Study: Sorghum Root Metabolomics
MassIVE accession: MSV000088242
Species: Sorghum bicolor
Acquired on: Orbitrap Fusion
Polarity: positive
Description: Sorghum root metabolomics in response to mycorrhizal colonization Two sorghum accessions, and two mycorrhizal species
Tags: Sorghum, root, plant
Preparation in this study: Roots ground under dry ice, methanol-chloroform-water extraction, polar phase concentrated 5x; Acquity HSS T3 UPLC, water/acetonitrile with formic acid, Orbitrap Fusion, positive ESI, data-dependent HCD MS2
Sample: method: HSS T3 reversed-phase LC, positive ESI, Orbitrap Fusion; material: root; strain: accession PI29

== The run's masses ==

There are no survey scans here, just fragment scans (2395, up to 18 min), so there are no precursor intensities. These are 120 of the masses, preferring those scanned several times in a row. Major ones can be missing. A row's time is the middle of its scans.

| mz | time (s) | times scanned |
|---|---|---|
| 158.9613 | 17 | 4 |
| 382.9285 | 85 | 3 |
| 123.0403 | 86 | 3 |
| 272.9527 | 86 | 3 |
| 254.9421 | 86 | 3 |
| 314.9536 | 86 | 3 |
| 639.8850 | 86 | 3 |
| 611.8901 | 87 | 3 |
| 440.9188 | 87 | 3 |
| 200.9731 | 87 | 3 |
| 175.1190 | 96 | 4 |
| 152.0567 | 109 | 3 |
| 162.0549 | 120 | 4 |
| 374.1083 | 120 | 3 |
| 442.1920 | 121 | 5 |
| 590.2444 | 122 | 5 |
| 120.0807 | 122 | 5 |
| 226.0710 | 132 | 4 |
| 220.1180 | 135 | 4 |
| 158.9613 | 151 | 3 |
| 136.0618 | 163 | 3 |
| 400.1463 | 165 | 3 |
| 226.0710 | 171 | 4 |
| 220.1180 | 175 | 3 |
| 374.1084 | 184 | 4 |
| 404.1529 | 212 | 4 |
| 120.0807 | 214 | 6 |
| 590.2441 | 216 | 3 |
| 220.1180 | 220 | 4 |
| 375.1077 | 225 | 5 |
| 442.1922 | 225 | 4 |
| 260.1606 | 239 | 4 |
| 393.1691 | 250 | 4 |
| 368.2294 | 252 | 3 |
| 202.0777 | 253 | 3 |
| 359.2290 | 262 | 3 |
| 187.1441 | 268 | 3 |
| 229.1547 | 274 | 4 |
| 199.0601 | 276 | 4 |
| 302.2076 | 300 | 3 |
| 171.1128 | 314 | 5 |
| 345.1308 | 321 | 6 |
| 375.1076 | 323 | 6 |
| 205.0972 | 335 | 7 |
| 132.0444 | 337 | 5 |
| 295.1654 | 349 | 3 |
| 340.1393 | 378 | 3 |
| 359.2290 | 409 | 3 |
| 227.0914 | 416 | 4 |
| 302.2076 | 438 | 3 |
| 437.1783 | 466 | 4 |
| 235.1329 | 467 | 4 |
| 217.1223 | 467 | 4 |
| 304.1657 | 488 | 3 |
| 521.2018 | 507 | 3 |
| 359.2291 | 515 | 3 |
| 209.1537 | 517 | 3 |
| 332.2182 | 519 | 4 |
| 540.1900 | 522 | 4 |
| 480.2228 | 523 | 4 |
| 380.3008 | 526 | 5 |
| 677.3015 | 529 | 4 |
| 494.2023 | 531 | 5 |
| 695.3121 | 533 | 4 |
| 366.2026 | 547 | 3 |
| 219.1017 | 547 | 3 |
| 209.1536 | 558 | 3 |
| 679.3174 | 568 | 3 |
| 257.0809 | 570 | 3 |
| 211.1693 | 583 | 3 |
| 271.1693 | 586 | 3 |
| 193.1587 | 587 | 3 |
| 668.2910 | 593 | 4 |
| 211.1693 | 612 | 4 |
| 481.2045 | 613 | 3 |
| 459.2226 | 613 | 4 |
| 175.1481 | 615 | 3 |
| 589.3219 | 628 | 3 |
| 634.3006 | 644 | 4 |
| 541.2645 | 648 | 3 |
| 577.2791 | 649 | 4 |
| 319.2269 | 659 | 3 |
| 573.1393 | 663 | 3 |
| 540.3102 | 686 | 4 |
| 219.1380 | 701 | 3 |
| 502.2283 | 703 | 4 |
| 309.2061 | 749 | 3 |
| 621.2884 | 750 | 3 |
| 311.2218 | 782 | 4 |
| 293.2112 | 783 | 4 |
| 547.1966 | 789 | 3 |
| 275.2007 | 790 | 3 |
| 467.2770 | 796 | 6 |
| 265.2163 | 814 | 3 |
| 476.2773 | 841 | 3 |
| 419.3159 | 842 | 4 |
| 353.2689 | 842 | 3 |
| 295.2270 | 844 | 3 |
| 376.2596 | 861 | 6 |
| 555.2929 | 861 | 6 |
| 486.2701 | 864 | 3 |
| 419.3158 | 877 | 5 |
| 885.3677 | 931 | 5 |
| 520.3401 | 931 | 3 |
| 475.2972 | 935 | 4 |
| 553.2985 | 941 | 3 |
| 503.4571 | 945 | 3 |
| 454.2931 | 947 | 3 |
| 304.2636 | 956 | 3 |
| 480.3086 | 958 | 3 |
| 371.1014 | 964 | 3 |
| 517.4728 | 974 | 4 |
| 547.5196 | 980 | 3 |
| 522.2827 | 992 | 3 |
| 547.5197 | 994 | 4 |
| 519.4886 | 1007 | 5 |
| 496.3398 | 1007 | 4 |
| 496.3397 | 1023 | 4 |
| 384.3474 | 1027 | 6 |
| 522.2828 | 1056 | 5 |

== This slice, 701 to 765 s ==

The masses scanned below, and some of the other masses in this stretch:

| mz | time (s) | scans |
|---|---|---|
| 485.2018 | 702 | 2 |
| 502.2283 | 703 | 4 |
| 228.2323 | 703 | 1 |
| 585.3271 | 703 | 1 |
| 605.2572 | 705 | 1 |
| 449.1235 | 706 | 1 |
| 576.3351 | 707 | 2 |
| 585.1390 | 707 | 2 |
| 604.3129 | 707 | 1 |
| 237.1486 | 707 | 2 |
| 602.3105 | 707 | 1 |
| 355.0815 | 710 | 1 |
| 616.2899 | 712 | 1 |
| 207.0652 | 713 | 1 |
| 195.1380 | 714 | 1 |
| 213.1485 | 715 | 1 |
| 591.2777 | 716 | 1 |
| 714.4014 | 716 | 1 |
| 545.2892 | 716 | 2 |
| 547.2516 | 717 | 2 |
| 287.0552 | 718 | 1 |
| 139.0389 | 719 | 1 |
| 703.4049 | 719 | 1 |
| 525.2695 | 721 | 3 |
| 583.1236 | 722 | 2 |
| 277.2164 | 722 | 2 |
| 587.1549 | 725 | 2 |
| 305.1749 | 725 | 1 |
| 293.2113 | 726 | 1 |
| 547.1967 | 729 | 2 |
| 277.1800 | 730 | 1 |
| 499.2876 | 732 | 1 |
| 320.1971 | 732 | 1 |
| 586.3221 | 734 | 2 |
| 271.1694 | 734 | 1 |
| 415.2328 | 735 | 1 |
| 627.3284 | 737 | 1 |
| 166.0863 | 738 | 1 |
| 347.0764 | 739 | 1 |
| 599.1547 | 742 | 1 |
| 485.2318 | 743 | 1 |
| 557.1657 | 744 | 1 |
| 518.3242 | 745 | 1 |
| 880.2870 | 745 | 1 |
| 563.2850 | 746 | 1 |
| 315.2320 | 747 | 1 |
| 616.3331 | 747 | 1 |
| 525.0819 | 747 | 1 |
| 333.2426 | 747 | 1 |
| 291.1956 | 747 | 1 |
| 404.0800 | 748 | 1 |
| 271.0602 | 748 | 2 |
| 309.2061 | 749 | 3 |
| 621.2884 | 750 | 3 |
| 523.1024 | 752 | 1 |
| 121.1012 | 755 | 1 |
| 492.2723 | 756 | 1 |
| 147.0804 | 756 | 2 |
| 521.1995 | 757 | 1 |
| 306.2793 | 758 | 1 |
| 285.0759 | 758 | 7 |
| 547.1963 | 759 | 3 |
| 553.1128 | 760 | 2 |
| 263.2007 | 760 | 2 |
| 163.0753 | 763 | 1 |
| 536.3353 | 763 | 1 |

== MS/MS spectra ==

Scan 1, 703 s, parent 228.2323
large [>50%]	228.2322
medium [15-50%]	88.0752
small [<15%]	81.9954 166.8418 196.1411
Ion C14H30NO+, likely [M+H]+ of C14H29NO; structure open.
Ranked candidates for C14H29NO [M+H]+: Tetradecanamide, CCCCCCCCCCCCCC(N)=O, p=34% | not listed, p=66%

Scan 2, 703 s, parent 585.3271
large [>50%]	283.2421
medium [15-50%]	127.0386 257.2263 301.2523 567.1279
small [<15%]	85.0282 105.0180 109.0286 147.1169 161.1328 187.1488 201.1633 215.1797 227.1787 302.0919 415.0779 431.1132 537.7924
Fragment formulas: 283.2421 C21H31+, 257.2263 C19H29+. Ion C30H49O11+, likely [M+H]+ of C30H48O11; structure open. Class: Steroids and steroid derivatives.

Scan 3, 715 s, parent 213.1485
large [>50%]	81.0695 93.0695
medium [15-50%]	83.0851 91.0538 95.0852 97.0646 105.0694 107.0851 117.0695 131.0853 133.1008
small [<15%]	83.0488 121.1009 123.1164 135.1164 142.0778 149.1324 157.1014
Peaks explained: 107.0851 C8H11+, 95.0852 C7H11+, 93.0695 C7H9+, 81.0695 C6H9+. Ion formula C12H21O3+; adduct and structure open.
Ranked candidates for C12H22O4 [M+H-H2O]+: Dodecanedioic acid, O=C(O)CCCCCCCCCCC(=O)O, p=13% | not listed, p=87%

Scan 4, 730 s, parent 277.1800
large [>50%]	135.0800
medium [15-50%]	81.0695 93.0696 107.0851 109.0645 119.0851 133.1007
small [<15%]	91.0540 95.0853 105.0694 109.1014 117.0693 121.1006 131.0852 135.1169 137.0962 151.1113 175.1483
Fragments: 135.0800 C9H11O+, 133.1007 C10H13+, 109.0645 C7H9O+, 107.0851 C8H11+, 93.0696 C7H9+, 81.0695 C6H9+. Ion formula C17H25O3+; adduct and structure open.

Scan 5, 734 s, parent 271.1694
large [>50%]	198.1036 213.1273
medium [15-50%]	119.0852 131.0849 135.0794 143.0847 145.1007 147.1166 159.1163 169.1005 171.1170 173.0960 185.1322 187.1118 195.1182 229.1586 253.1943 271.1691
Assigned ions: 213.1273 C15H17O+, 171.1170 C13H15+, 169.1005 C13H13+, 143.0847 C11H11+. Ion formula C18H23O2+; adduct and structure open. Class: Prenol lipids.
Ranked candidates for C18H24O3 [M+H-H2O]+: CC(=O)C=CC=C(C)C=CC1=C(C)C(=O)C(O)CC1(C)C, p=26% | CC(C=CC1(O)C(C)=C(C2CC2)C(=O)CC1(C)C)=CC=O, p=15% | CC(=O)CCC1(C)C(=O)CCC2(C)c3cocc3CCC12, p=6% | not listed, p=53%

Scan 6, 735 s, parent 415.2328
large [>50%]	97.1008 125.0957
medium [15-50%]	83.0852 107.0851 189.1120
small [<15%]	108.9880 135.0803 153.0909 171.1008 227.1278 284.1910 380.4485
Fragments: 189.1120 C9H17O4+, 125.0957 C8H13O+, 97.1008 C7H13+, 83.0852 C6H11+. Ion formula C21H35O8+; adduct and structure open.

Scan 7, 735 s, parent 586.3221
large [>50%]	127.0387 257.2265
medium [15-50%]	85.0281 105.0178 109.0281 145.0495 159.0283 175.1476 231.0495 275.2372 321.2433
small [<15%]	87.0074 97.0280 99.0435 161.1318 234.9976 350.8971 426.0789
Assigned product ions: 257.2265 C19H29+, 127.0387 C6H7O3+. Ion C29H48NO11+, likely [M+NH4]+ of C29H44O11; structure open.

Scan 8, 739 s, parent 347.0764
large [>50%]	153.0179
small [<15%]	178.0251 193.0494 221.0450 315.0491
Assigned product ions: 315.0491 C16H11O7+, 193.0494 C10H9O4+, 153.0179 C7H5O4+. Ion formula C17H15O8+; adduct and structure open.

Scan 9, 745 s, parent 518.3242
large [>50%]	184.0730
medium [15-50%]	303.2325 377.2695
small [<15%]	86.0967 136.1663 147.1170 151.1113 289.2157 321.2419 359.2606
Fragment formulas: 321.2419 C20H33O3+, 289.2157 C19H29O2+, 184.0730 C5H15NO4P+, 151.1113 C10H15O+, 147.1170 C11H15+, 86.0967 C5H12N+. Tentatively the lipid LPC 18:3 (C26H48NO7P, [M+H]+).

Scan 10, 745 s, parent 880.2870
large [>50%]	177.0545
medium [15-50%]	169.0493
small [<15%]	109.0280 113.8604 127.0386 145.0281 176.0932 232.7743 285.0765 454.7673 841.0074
Fragment formulas: 177.0545 C10H9O3+, 169.0493 C8H9O4+, 145.0281 C9H5O2+, 127.0386 C6H7O3+, 109.0280 C6H5O2+. Tentatively COc1cc(C=CC(=O)OCC2OC(COC(C)=O)(OC3OC(COC(C)=O)C(O)C(OC(C)=O)C3OC(C)=O)C(OC(=O)C=Cc3ccc(O)c(OC)c3)C2O)ccc1O or a related isomer (C40H46O21, [M+NH4]+). Class: Carboxylic acids and derivatives.

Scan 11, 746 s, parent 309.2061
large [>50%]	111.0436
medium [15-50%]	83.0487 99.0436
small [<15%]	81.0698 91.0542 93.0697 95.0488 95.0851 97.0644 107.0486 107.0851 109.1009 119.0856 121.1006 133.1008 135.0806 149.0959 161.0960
Assigned ions: 111.0436 C6H7O2+, 109.1009 C8H13+, 107.0851 C8H11+, 99.0436 C5H7O2+, 97.0644 C6H9O+, 83.0487 C5H7O+. Ion formula C18H29O4+; adduct and structure open.

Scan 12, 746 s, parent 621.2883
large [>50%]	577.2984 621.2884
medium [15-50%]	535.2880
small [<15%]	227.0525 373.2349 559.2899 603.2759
Ion C30H46NaO12+, likely [M+Na]+ of C30H46O12; structure open.

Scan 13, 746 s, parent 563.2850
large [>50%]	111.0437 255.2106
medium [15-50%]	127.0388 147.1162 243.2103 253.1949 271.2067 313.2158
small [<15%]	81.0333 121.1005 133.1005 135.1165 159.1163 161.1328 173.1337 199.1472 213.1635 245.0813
Peaks explained: 255.2106 C19H27+, 243.2103 C18H27+, 111.0437 C6H7O2+. Tentative composition C30H43O10+.

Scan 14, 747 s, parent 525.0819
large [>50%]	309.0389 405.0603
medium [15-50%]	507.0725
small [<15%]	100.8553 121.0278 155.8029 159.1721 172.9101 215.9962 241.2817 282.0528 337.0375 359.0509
Fragment formulas: 405.0603 C22H13O8+, 309.0389 C17H9O6+, 121.0278 C7H5O2+. Ion C29H17O10+, likely [M+H]+ of C29H16O10; structure open.
Ranked candidates for C29H16O10 [M+H]+: Cc1cc(O)c2c(c1)C(=O)c1c(c(O)cc(O)c1-c1c(O)cc(O)c3c1C(=O)c1cccc(O)c1C3=O)C2=O (in silico), p=10% | Cc1cc(O)c2c(c1)C(=O)c1cc(O)c(-c3c(O)cc4c(c3O)C(=O)c3c(O)cccc3C4=O)c(O)c1C2=O (in silico), p=8% | not listed, p=82%

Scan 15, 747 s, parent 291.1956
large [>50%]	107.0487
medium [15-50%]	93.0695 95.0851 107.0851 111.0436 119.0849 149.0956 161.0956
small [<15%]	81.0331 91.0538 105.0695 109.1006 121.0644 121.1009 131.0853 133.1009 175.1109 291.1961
Peaks explained: 149.0956 C10H13O+, 111.0436 C6H7O2+, 107.0487 C7H7O+. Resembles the [M+H-H2O]+ spectrum of FA 18:3;O (m/z 277.2162); the precursor differs by +O -H2. (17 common, 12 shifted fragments) That gives C18H27O3+. The formula is firmer than the structure.

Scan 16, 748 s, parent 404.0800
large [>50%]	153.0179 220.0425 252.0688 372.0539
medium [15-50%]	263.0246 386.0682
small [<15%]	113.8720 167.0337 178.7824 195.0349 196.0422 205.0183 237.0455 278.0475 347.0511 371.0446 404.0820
Assigned ions: 386.0682 C19H16NO6S+, 252.0688 C12H14NO3S+, 220.0425 C11H10NO2S+, 153.0179 C7H5O4+. Ion C19H18NO7S+, likely [M+H]+ of C19H17NO7S; structure open.

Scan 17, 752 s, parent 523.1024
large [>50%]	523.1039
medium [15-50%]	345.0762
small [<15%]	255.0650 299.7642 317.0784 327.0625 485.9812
Ion C30H19O9+, likely [M+H]+ of C30H18O9; structure open.

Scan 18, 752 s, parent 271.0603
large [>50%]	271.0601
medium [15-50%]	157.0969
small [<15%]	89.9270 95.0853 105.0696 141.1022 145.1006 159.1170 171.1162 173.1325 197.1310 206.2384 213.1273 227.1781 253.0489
Tentative composition C15H11O5+. This scan alone may not settle the call.

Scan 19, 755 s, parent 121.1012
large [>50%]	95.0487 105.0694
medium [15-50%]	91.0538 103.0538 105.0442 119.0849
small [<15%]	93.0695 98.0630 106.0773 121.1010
Assigned product ions: 105.0694 C8H9+, 93.0695 C7H9+, 91.0538 C7H7+. Ion formula C9H13+; adduct and structure open.

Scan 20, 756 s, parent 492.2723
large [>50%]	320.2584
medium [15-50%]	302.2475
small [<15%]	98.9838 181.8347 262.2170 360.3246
Formula candidates: C25H43KNO6+, score 0.15.

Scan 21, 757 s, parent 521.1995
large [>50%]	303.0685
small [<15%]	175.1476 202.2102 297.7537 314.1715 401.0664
Ion C24H34NaO11+, likely [M+Na]+ of C24H34O11; structure open. This ion alone may not settle the call.

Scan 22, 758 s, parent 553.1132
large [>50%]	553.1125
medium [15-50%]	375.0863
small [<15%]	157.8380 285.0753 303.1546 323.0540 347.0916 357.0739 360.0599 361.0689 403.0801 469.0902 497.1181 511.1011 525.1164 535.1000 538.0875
Fragment formulas: 535.1000 C31H19O9+, 469.0902 C27H17O8+, 375.0863 C22H15O6+, 285.0753 C16H13O5+. Ion C31H21O10+, likely [M+H]+ of C31H20O10; structure open.

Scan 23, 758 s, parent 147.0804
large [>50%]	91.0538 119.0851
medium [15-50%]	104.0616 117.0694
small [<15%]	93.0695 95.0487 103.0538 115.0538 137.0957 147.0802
[M+H-H2O]+ of C10H12O2; best candidate, uncertain: 2,4,6-trimethylbenzoic acid, Cc1cc(C)c(C(=O)O)c(C)c1. Class: Benzene and substituted derivatives.
Ranked candidates for C10H12O2 [M+H-H2O]+: 2,4,6-trimethylbenzoic acid, Cc1cc(C)c(C(=O)O)c(C)c1, p=53% | not listed, p=47%

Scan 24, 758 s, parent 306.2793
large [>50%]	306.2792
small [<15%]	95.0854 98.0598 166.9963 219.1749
Ion formula C20H36NO+; adduct and structure open. This scan alone may not settle the call.

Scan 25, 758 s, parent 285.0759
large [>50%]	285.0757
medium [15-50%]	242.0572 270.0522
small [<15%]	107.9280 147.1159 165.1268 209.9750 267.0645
Ion formula C16H13O5+; adduct and structure open.

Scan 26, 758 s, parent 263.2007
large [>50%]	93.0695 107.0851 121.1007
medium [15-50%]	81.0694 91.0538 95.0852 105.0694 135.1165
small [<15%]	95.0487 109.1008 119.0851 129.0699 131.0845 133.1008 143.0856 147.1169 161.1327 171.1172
Fragment formulas: 135.1165 C10H15+, 121.1007 C9H13+, 107.0851 C8H11+, 95.0852 C7H11+, 93.0695 C7H9+, 91.0538 C7H7+. Tentatively the lipid FA 17:3;O (C17H28O3, [M+H-H2O]+).

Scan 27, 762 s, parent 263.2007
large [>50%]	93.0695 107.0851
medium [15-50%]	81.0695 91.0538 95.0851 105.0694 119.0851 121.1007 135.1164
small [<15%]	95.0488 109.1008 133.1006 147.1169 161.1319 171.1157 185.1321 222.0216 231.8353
Fragments: 121.1007 C9H13+, 107.0851 C8H11+, 93.0695 C7H9+. Ion formula C17H27O2+; adduct and structure open.

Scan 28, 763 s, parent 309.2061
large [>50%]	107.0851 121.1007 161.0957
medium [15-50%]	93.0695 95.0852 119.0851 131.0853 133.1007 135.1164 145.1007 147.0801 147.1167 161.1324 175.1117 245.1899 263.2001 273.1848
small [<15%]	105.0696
Ion formula C18H29O4+; adduct and structure open.
Ranked candidates for C18H28O4 [M+H]+: CCC=CCC1=C(CCCCCCCC(=O)O)CC(O)C1=O, p=24% | 9-L1-PhytoP (LMFA02030005), CCC1=C(C=CC(O)CCCCCCCC(=O)O)CCC1=O, p=6% | not listed, p=70%

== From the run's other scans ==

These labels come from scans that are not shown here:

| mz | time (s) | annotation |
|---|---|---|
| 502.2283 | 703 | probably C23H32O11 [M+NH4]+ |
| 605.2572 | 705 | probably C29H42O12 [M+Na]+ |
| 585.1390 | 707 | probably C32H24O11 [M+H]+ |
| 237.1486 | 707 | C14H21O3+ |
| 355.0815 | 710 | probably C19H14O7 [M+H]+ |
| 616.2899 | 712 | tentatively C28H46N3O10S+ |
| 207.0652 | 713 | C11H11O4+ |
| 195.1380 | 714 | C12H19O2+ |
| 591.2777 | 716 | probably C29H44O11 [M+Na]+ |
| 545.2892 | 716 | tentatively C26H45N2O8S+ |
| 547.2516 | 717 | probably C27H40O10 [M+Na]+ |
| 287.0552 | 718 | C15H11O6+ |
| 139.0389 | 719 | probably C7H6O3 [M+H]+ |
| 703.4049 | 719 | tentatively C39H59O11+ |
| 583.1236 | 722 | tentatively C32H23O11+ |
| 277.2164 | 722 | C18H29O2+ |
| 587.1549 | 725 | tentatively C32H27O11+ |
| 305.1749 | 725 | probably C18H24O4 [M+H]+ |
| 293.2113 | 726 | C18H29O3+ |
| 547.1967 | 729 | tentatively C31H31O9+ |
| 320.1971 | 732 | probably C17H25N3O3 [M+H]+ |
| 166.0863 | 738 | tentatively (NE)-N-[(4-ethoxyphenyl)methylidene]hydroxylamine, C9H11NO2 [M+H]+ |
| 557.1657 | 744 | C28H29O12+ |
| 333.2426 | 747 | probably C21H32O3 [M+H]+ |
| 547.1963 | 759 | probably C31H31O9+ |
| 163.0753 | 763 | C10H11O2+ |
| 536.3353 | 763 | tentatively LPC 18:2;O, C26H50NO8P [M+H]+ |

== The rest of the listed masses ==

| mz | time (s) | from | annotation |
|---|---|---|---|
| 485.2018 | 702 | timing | probably [M+H]+ of the molecule that gives 502.2283 (C23H32O11) |
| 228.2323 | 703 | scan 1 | probably C14H29NO [M+H]+ |
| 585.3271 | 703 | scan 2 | probably C30H48O11 [M+H]+ |
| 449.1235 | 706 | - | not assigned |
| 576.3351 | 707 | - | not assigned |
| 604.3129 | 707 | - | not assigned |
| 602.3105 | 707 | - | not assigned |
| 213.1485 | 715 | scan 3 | C12H21O3+ |
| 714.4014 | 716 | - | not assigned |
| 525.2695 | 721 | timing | probably [M+H]+ of the molecule that gives 547.2516 (C27H40O10) |
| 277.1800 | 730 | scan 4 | C17H25O3+ |
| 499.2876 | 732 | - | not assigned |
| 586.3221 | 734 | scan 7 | probably C29H44O11 [M+NH4]+ |
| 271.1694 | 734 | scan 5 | C18H23O2+ |
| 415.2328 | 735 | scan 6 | C21H35O8+ |
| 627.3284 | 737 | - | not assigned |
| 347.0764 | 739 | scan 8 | C17H15O8+ |
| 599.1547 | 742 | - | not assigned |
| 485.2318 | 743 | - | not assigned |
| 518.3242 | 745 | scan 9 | tentatively LPC 18:3, C26H48NO7P [M+H]+ |
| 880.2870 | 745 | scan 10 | tentatively COc1cc(C=CC(=O)OCC2OC(COC(C)=O)(OC3OC(COC(C)=O)C(O)C(OC(C)=O)C3OC(C)=O)C(OC(=O)C=Cc3ccc(O)c(OC)c3)C2O)ccc1O or an isomer, C40H46O21 [M+NH4]+ |
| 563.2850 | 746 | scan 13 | tentatively C30H43O10+ |
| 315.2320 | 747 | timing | probably [M+H-H2O]+ of the molecule that gives 333.2426 (C21H32O3) |
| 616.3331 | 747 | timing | probably [M+NH4]+ of the molecule that gives 621.2884 (C30H46O12) |
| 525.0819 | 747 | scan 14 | probably C29H16O10 [M+H]+ |
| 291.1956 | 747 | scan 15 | C18H27O3+ |
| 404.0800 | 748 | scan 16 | probably C19H17NO7S [M+H]+ |
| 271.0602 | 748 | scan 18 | tentatively C15H11O5+ |
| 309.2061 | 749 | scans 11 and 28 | C18H29O4+ |
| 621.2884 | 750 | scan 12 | probably C30H46O12 [M+Na]+ |
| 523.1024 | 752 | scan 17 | probably C30H18O9 [M+H]+ |
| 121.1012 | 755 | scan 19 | probably C9H13+ |
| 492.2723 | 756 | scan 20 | not assigned |
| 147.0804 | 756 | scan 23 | tentatively 2,4,6-trimethylbenzoic acid, C10H12O2 [M+H-H2O]+ |
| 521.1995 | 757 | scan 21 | probably C24H34O11 [M+Na]+ |
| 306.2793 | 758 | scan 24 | probably C20H36NO+ |
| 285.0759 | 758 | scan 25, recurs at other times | C16H13O5+ (perhaps background, or a peak's tail) |
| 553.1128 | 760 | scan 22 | probably C31H20O10 [M+H]+ |
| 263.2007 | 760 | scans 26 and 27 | tentatively FA 17:3;O, C17H28O3 [M+H-H2O]+ |

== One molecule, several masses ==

- At 703 s, 2 masses probably come from one molecule, C23H32O11: 502.2283 [M+NH4]+ and 485.2018 [M+H]+.
- At 717 s, 2 masses probably come from one molecule, C27H40O10: 547.2516 [M+Na]+ and 525.2695 [M+H]+.
- At 747 s, 2 masses probably come from one molecule, C21H32O3: 333.2426 [M+H]+ and 315.2320 [M+H-H2O]+.
- At 750 s, 2 masses probably come from one molecule, C30H46O12: 621.2884 [M+Na]+ and 616.3331 [M+NH4]+.